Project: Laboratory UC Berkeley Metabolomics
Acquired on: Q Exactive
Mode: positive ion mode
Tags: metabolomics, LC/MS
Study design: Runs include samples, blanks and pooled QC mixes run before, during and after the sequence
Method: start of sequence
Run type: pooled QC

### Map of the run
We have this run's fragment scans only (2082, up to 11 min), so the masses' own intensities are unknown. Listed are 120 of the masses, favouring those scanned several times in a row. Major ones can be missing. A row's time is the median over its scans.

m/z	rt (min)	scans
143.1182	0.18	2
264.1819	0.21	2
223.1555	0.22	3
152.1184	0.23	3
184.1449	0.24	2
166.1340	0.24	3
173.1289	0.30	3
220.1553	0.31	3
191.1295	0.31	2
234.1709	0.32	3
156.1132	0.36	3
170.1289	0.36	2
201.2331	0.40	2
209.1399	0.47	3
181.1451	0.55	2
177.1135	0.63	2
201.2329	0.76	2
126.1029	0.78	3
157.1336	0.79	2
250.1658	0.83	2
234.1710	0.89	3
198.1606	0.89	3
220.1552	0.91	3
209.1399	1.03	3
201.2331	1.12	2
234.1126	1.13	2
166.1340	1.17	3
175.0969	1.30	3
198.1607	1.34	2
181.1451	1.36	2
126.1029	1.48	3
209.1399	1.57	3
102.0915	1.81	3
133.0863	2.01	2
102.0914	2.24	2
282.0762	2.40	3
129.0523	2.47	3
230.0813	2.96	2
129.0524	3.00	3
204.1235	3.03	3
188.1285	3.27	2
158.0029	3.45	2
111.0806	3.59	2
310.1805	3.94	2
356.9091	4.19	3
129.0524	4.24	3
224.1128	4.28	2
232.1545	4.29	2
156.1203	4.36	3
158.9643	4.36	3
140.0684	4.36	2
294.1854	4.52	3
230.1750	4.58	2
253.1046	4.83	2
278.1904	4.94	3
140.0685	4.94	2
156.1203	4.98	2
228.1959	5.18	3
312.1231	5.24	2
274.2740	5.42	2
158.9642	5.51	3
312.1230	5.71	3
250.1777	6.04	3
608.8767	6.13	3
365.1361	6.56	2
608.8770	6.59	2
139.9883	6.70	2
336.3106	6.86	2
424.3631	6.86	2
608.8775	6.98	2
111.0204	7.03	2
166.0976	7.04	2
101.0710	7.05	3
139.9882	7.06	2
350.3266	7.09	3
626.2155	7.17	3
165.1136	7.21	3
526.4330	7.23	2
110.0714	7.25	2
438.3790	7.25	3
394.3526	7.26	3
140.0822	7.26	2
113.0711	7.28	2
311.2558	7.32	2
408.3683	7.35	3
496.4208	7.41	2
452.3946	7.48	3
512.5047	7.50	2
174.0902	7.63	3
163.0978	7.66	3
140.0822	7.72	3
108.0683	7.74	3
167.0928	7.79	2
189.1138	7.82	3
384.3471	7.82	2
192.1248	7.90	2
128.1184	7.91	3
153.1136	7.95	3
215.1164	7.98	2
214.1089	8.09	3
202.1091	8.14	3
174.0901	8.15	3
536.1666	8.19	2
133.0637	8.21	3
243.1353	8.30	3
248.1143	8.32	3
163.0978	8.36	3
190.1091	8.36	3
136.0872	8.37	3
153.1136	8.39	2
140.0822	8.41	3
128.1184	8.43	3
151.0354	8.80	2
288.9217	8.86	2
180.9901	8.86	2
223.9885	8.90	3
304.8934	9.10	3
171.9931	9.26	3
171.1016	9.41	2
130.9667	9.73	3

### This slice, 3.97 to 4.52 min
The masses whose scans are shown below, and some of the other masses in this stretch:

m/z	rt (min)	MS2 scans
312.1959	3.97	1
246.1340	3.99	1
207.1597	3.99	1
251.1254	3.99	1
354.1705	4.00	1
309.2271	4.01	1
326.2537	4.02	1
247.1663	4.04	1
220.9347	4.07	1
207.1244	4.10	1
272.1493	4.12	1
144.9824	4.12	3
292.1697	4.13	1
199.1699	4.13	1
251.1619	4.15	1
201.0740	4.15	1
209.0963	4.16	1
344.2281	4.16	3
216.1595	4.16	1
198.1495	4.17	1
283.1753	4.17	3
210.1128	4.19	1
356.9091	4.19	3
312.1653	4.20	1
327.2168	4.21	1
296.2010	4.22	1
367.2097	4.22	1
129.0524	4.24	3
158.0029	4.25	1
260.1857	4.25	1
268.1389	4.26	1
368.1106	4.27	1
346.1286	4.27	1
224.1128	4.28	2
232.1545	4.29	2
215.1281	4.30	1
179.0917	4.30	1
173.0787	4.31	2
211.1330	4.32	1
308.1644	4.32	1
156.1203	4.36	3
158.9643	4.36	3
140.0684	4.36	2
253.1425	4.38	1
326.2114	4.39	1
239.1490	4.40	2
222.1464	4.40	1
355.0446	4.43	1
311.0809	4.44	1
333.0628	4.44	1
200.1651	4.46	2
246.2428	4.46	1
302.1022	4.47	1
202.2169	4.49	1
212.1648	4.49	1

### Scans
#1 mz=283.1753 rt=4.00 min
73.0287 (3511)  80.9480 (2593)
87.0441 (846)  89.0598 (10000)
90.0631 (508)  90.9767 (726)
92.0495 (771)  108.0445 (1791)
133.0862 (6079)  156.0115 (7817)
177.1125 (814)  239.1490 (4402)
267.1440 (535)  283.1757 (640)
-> [M+H]+ of C12H26O7; probably Hexaethylene glycol, OCCOCCOCCOCCOCCOCCO or a near isomer.
Possible structures for C12H26O7 [M+H]+ (probability): Hexaethylene glycol, OCCOCCOCCOCCOCCOCCO (0.43) | other (0.57)
Annotated peaks: 283.1757 = C12H27O7+ precursor | 267.1440 = C11H23O7+ | 239.1490 = C10H23O6+ | 177.1125 = C8H17O4+ | 133.0862 = C6H13O3+ | 89.0598 = C4H9O2+ | 87.0441 = C4H7O2+ | 73.0287 = C3H5O2+

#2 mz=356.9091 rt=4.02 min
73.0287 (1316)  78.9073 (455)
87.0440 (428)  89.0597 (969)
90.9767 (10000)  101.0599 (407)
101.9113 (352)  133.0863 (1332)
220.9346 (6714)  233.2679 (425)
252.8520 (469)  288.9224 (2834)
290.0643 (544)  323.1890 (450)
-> Small ions: 133.0863 C6H13O3+, 89.0597 C4H9O2+, 73.0287 C3H5O2+. No confident formula. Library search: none.

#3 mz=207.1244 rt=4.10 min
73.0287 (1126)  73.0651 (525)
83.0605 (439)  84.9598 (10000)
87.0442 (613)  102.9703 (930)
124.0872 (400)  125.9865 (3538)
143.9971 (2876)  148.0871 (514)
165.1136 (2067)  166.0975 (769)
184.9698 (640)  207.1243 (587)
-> Ion formula probably C10H15N4O+. The call may need more than this one scan. Some main peaks are unassigned, so the spectrum may be mixed.

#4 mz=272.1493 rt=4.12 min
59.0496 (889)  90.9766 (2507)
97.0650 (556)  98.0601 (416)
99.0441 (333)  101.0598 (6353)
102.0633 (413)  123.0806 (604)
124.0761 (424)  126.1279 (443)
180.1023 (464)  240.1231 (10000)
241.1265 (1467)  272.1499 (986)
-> Likely formula C13H21NO5 ([M+H]+, ion C13H22NO5+).
Possible structures for C13H21NO5 [M+H]+ (probability): C=CC(=O)N(CCCC(=O)OC)CCCC(=O)OC (0.10) | other (0.90)
Annotated peaks: 272.1499 = C13H22NO5+ precursor | 240.1231 = C12H18NO4+ | 180.1023 = C10H14NO2+ | 126.1279 = C8H16N+ | 124.0761 = C7H10NO+ | 123.0806 = C8H11O+ | 101.0598 = C5H9O2+ | 98.0601 = C5H8NO+ | 97.0650 = C6H9O+ | 59.0496 = C3H7O+

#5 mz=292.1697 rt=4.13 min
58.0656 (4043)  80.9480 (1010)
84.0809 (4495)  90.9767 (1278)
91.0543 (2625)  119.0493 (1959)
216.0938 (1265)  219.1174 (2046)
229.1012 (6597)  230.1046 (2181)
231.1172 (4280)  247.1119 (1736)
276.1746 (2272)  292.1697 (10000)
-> Likely formula C20H21NO ([M+H]+, ion C20H22NO+).
Possible structures for C20H21NO [M+H]+ (probability): CN(C)CCC=C1c2ccccc2C2OC2c2ccccc21 (0.22) | CN(C)CCC=C1c2ccccc2CC(=O)c2ccccc21 (in silico) (0.06) | CN(C)CC1CC2=C(O1)c1ccccc1Cc1ccccc12 (0.03) | other (0.69)
Annotated peaks: 292.1697 = C20H22NO+ precursor | 247.1119 = C18H15O+ | 231.1172 = C18H15+ | 229.1012 = C18H13+ | 219.1174 = C17H15+ | 216.0938 = C17H12+• | 119.0493 = C8H7O+ | 91.0543 = C7H7+ | 84.0809 = C5H10N+ | 58.0656 = C3H8N+

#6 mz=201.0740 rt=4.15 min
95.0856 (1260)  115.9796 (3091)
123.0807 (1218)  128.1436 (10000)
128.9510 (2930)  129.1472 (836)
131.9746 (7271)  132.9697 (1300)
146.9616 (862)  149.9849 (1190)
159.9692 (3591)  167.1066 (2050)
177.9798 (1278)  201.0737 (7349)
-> Small ions: 123.0807 C8H11O+, 95.0856 C7H11+. No confident formula. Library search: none.

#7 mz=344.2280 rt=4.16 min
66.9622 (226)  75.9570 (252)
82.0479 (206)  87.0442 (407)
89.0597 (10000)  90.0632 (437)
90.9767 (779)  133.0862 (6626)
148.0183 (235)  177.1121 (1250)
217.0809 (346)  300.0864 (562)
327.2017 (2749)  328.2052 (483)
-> [M+NH4]+ of C14H30O8: heptaethylene glycol, OCCOCCOCCOCCOCCOCCOCCO.
Possible structures for C14H30O8 [M+NH4]+ (probability): heptaethylene glycol, OCCOCCOCCOCCOCCOCCOCCO (0.95) | other (0.05)
Annotated peaks: 327.2017 = C14H31O8+ | 177.1121 = C8H17O4+ from *CCOCCOCCOCCO | 133.0862 = C6H13O3+ from *CCOCCOCCO | 89.0597 = C4H9O2+ from *CCOCCO | 87.0442 = C4H7O2+

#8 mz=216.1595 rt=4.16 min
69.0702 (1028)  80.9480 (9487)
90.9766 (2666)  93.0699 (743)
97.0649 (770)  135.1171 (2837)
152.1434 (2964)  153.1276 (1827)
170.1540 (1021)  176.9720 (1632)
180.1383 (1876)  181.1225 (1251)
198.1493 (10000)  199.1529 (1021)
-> Likely formula C11H21NO3 ([M+H]+, ion C11H22NO3+).
Possible structures for C11H21NO3 [M+H]+ (probability): 11-amino-11-oxoundecanoic acid, NC(=O)CCCCCCCCCC(=O)O (in silico) (0.17) | other (0.83)
Annotated peaks: 198.1493 = C11H20NO2+ | 181.1225 = C11H17O2+ | 180.1383 = C11H18NO+ | 170.1540 = C10H20NO+ | 153.1276 = C10H17O+ | 152.1434 = C10H18N+ | 135.1171 = C10H15+ | 97.0649 = C6H9O+ | 93.0699 = C7H9+ | 69.0702 = C5H9+

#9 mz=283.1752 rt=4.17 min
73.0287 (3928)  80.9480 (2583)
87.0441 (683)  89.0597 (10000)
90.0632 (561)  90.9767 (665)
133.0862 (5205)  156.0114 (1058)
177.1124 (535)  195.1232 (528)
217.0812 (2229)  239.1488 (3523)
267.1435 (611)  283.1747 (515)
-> Formula C12H26O7, ion [M+H]+. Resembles Hexaethylene glycol (OCCOCCOCCOCCOCCOCCO) but not peak for peak; possibly an isomer.
Annotated peaks: 283.1747 = C12H27O7+ precursor | 239.1488 = C10H23O6+ | 195.1232 = C8H19O5+ | 177.1124 = C8H17O4+ | 133.0862 = C6H13O3+ | 89.0597 = C4H9O2+ | 87.0441 = C4H7O2+

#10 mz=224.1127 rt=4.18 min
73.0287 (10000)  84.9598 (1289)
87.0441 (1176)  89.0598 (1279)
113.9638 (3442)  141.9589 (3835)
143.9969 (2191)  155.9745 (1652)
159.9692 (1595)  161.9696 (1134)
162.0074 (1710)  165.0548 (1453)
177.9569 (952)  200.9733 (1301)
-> Likely formula C8H14O6 ([M+NH4]+, ion C8H18NO6+). Some main peaks are unassigned, so the spectrum may be mixed.

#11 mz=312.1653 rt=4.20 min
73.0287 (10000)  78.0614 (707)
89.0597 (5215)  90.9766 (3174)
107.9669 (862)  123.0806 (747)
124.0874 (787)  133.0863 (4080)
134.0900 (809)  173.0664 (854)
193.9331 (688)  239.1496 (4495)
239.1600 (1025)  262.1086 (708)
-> Candidate ion formulas, none certain: C12H26NO8+ 0.73. Top candidate: [M+NH4]+ of C12H22O8. Assuming C12H26NO8+: fragment formulas: 239.1496 C10H23O6+, 133.0863 C6H13O3+, 123.0806 C8H11O+, 89.0597 C4H9O2+, 73.0287 C3H5O2+. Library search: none.

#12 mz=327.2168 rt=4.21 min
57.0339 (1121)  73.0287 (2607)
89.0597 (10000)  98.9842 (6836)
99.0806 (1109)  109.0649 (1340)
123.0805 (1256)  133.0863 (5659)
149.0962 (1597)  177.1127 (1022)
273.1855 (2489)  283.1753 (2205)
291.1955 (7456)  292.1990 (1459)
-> Ion formula probably C18H31O5+. This ion alone may not settle the call.
Annotated peaks: 291.1955 = C18H27O3+ | 273.1855 = C18H25O2+ | 149.0962 = C10H13O+ | 123.0805 = C8H11O+ | 109.0649 = C7H9O+ | 99.0806 = C6H11O+ | 73.0287 = C3H5O2+ | 57.0339 = C3H5O+

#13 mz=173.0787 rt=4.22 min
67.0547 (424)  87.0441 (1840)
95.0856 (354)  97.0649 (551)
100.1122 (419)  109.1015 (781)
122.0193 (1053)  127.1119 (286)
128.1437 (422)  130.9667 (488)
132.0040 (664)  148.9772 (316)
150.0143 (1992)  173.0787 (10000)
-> The ion is C6H14NaO4+. This ion alone may not settle the call.

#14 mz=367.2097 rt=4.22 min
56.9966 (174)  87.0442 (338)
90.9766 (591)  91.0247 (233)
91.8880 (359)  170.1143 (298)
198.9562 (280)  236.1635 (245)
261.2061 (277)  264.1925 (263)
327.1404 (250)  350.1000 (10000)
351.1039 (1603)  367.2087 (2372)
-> The ion is C18H32NaO6+. This ion alone may not settle the call. Some main peaks are unassigned, so the spectrum may be mixed.

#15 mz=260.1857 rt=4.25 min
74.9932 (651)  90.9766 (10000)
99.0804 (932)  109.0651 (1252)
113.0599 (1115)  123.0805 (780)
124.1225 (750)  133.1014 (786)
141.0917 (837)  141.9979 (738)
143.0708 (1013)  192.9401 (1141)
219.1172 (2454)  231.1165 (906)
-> Ion formula probably C13H26NO4+. Some main peaks are unassigned, so the spectrum may be mixed.

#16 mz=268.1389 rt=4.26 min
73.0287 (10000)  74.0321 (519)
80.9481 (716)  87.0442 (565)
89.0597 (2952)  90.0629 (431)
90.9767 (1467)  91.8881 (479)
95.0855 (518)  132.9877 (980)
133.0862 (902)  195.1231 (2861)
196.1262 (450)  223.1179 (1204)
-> Likely formula C10H18O7 ([M+NH4]+, ion C10H22NO7+).
Possible structures for C10H18O7 [M+NH4]+ (probability): 2-[2-[2-(2-formyloxyethoxy)ethoxy]ethoxy]ethyl formate, O=COCCOCCOCCOCCOC=O (0.39) | O=CC(=O)OCCOCCOCCOCCO (in silico) (0.06) | other (0.55)
Annotated peaks: 223.1179 = C9H19O6+ | 195.1231 = C8H19O5+ | 133.0862 = C6H13O3+ | 95.0855 = C7H11+ | 89.0597 = C4H9O2+ | 87.0442 = C4H7O2+ | 73.0287 = C3H5O2+

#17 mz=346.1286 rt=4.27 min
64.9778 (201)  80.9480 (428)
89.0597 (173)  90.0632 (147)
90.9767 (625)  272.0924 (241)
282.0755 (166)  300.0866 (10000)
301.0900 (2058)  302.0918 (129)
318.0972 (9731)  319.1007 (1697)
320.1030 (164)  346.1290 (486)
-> Likely formula C18H19NO6 ([M+H]+, ion C18H20NO6+).
Annotated peaks: 346.1290 = C18H20NO6+ precursor | 318.0972 = C16H16NO6+ | 300.0866 = C16H14NO5+

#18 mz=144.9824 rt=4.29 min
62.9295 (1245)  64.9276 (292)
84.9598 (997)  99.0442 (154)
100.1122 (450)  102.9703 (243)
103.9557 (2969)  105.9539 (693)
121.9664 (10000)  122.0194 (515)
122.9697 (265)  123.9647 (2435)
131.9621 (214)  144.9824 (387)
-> Likely inorganic or metal-containing ion.

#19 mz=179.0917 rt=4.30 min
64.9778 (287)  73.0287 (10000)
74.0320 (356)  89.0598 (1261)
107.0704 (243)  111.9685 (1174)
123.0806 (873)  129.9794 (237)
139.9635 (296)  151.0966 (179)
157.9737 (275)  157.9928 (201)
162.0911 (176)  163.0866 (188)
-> Tentatively 2-[2-(2-hydroxyethoxy)ethoxy]ethyl formate, O=COCCOCCOCCO (C7H14O5, [M+H]+).
Possible structures for C7H14O5 [M+H]+ (probability): 2-[2-(2-hydroxyethoxy)ethoxy]ethyl formate, O=COCCOCCOCCO (0.51) | other (0.49)
Annotated peaks: 89.0598 = C4H9O2+ | 73.0287 = C3H5O2+

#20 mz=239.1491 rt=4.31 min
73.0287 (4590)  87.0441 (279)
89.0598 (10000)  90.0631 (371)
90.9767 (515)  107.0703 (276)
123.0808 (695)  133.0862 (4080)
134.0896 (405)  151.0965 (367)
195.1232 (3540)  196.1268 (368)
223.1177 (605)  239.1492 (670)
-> The ion is C10H23O6+. May be an in-source fragment.
Annotated peaks: 239.1492 = C10H23O6+ precursor | 223.1177 = C9H19O6+ | 195.1232 = C8H19O5+ | 133.0862 = C6H13O3+ | 123.0808 = C8H11O+ | 89.0598 = C4H9O2+ | 73.0287 = C3H5O2+

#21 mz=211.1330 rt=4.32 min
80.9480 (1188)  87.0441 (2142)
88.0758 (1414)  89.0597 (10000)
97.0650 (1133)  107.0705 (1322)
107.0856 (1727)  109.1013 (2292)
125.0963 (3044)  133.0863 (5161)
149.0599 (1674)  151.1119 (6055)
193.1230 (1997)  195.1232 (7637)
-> Likely formula C12H18O3 ([M+H]+, ion C12H19O3+).
Annotated peaks: 193.1230 = C12H17O2+ | 151.1119 = C10H15O+ | 149.0599 = C9H9O2+ | 125.0963 = C8H13O+ | 109.1013 = C8H13+ | 107.0856 = C8H11+ | 107.0705 = C4H11O3+ | 97.0650 = C6H9O+ | 87.0441 = C4H7O2+

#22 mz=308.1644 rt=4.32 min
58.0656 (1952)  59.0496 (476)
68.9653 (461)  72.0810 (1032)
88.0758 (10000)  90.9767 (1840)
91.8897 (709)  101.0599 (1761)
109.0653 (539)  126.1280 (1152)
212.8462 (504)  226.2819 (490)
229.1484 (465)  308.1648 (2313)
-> Candidate ion formulas, none certain: C20H22NO2+ 0.90. Top candidate: [M+H]+ of C20H21NO2. Assuming C20H22NO2+: assigned ions: 126.1280 C8H16N+, 109.0653 C7H9O+, 101.0599 C5H9O2+, 88.0758 C4H10NO+, 72.0810 C4H10N+, 59.0496 C3H7O+, 58.0656 C3H8N+. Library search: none.

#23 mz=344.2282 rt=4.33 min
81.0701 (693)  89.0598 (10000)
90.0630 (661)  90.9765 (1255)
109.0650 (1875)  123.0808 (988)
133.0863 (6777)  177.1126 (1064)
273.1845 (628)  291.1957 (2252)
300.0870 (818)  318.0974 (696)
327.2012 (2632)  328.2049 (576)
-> [M+NH4]+ of C14H30O8: heptaethylene glycol, OCCOCCOCCOCCOCCOCCOCCO. Likely class: Organooxygen compounds.
Possible structures for C14H30O8 [M+NH4]+ (probability): heptaethylene glycol, OCCOCCOCCOCCOCCOCCOCCO (0.90) | other (0.10)
Annotated peaks: 327.2012 = C14H31O8+ | 177.1126 = C8H17O4+ from *CCOCCOCCOCCO | 133.0863 = C6H13O3+ from *CCOCCOCCO | 123.0808 = C8H11O+ | 109.0650 = C7H9O+ | 89.0598 = C4H9O2+ from *CCOCCO | 81.0701 = C6H9+

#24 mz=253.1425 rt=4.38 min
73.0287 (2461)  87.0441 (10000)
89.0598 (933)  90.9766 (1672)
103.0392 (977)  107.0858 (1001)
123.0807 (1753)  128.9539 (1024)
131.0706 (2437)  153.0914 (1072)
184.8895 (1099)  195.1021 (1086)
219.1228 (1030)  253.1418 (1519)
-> Precursor loses C6H10O4 to 107.0858. Small ions: 153.0914 C9H13O2+, 131.0706 C6H11O3+, 123.0807 C8H11O+, 107.0858 C8H11+, 103.0392 C4H7O3+, 89.0598 C4H9O2+, 87.0441 C4H7O2+, 73.0287 C3H5O2+. No confident formula. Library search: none.

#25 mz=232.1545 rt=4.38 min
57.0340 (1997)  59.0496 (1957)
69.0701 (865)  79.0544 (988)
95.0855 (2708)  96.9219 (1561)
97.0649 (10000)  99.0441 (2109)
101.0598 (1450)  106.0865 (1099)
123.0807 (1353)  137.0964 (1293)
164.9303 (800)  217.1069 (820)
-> Likely formula C11H18O4 ([M+NH4]+, ion C11H22NO4+).
Annotated peaks: 137.0964 = C9H13O+ | 123.0807 = C8H11O+ | 101.0598 = C5H9O2+ | 99.0441 = C5H7O2+ | 97.0649 = C6H9O+ | 95.0855 = C7H11+ | 79.0544 = C6H7+ | 69.0701 = C5H9+ | 59.0496 = C3H7O+ | 57.0340 = C3H5O+

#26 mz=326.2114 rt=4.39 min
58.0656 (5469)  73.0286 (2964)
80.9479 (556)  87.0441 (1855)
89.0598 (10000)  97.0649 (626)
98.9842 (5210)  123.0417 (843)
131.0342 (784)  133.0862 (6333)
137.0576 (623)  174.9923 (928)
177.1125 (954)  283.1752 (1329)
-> Ion formula probably C21H28NO2+.
Annotated peaks: 97.0649 = C6H9O+ | 87.0441 = C4H7O2+ | 73.0286 = C3H5O2+ | 58.0656 = C3H8N+

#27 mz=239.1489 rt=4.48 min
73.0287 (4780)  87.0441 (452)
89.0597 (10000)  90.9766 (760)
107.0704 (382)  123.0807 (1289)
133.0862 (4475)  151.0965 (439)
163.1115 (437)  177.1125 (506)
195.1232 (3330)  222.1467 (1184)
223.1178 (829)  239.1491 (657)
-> The ion is C10H23O6+. Likely class: Organooxygen compounds. May be an in-source fragment.
Annotated peaks: 239.1491 = C10H23O6+ precursor | 223.1178 = C9H19O6+ | 195.1232 = C8H19O5+ | 177.1125 = C8H17O4+ | 151.0965 = C6H15O4+ | 133.0862 = C6H13O3+ | 123.0807 = C8H11O+ | 89.0597 = C4H9O2+ | 87.0441 = C4H7O2+ | 73.0287 = C3H5O2+

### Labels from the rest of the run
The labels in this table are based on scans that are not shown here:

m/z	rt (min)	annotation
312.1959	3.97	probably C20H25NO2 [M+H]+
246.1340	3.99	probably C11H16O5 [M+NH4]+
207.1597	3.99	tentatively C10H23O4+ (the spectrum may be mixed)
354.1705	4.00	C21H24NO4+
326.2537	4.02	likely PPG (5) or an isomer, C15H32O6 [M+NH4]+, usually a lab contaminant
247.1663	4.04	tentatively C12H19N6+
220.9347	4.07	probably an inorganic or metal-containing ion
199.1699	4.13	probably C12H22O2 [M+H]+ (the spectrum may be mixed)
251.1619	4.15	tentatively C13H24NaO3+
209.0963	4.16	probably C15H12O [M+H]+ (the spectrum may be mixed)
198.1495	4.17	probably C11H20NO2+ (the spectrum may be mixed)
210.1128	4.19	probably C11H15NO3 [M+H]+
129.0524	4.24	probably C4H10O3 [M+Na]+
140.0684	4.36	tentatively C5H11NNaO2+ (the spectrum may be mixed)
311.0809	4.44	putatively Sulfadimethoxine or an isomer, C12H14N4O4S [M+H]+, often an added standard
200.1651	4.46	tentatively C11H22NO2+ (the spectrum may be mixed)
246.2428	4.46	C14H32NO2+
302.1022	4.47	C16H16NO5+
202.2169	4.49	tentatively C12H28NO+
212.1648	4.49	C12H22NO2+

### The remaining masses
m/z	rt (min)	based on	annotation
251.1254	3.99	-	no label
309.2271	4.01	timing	probably [M+H]+ of the molecule that gives 326.2537 (likely PPG (5) or an isomer), usually a lab contaminant
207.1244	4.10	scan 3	tentatively C10H15N4O+ (the spectrum may be mixed)
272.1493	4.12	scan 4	probably C13H21NO5 [M+H]+
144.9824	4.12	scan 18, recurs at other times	probably an inorganic or metal-containing ion (perhaps background, or a peak's tail)
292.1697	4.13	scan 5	probably C20H21NO [M+H]+
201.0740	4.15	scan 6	no label
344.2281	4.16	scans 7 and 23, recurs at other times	heptaethylene glycol, C14H30O8 [M+NH4]+, usually a lab contaminant (perhaps background, or a peak's tail)
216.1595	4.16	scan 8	probably C11H21NO3 [M+H]+
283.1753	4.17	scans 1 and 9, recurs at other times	likely Hexaethylene glycol or an isomer, C12H26O7 [M+H]+, usually a lab contaminant (perhaps background, or a peak's tail)
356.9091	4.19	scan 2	no label
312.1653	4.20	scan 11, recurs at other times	no label (perhaps background, or a peak's tail)
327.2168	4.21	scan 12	tentatively C18H31O5+
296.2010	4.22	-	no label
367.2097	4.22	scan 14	probably C18H32NaO6+ (the spectrum may be mixed)
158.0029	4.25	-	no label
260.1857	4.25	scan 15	tentatively C13H26NO4+ (the spectrum may be mixed)
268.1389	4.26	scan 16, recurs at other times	probably C10H18O7 [M+NH4]+ (perhaps background, or a peak's tail)
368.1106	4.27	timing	probably [M+Na]+ of the molecule that gives 346.1286 (C18H19NO6)
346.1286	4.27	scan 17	probably C18H19NO6 [M+H]+
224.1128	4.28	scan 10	probably C8H14O6 [M+NH4]+ (the spectrum may be mixed)
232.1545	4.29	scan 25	probably C11H18O4 [M+NH4]+
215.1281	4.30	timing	probably [M+H]+ of the molecule that gives 232.1545 (C11H18O4)
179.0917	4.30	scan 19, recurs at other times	tentatively 2-[2-(2-hydroxyethoxy)ethoxy]ethyl formate, C7H14O5 [M+H]+, usually a lab contaminant (perhaps background, or a peak's tail)
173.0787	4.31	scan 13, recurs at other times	probably C6H14NaO4+ (perhaps background, or a peak's tail)
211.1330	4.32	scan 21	probably C12H18O3 [M+H]+
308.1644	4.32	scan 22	no label
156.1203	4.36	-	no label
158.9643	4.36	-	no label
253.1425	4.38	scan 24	no label
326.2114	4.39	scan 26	tentatively C21H28NO2+
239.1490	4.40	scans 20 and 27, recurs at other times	C10H23O6+ (perhaps background, or a peak's tail)
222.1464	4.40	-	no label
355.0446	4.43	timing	probably [M+2Na-H]+ of the molecule that gives 311.0809 (putatively Sulfadimethoxine or an isomer), often an added standard
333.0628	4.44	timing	probably [M+Na]+ of the molecule that gives 311.0809 (putatively Sulfadimethoxine or an isomer), often an added standard

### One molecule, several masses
- At 4.02 min, 2 masses probably come from one molecule, likely PPG (5) or an isomer (C15H32O6), usually a lab contaminant: 326.2537 [M+NH4]+ and 309.2271 [M+H]+.
- At 4.27 min, 2 masses probably come from one molecule, C18H19NO6: 346.1286 [M+H]+ and 368.1106 [M+Na]+.
- At 4.29 min, 2 masses probably come from one molecule, C11H18O4: 232.1545 [M+NH4]+ and 215.1281 [M+H]+.
- At 4.44 min, 3 masses probably come from one molecule, putatively Sulfadimethoxine or an isomer (C12H14N4O4S), often an added standard: 311.0809 [M+H]+, 333.0628 [M+Na]+ and 355.0446 [M+2Na-H]+.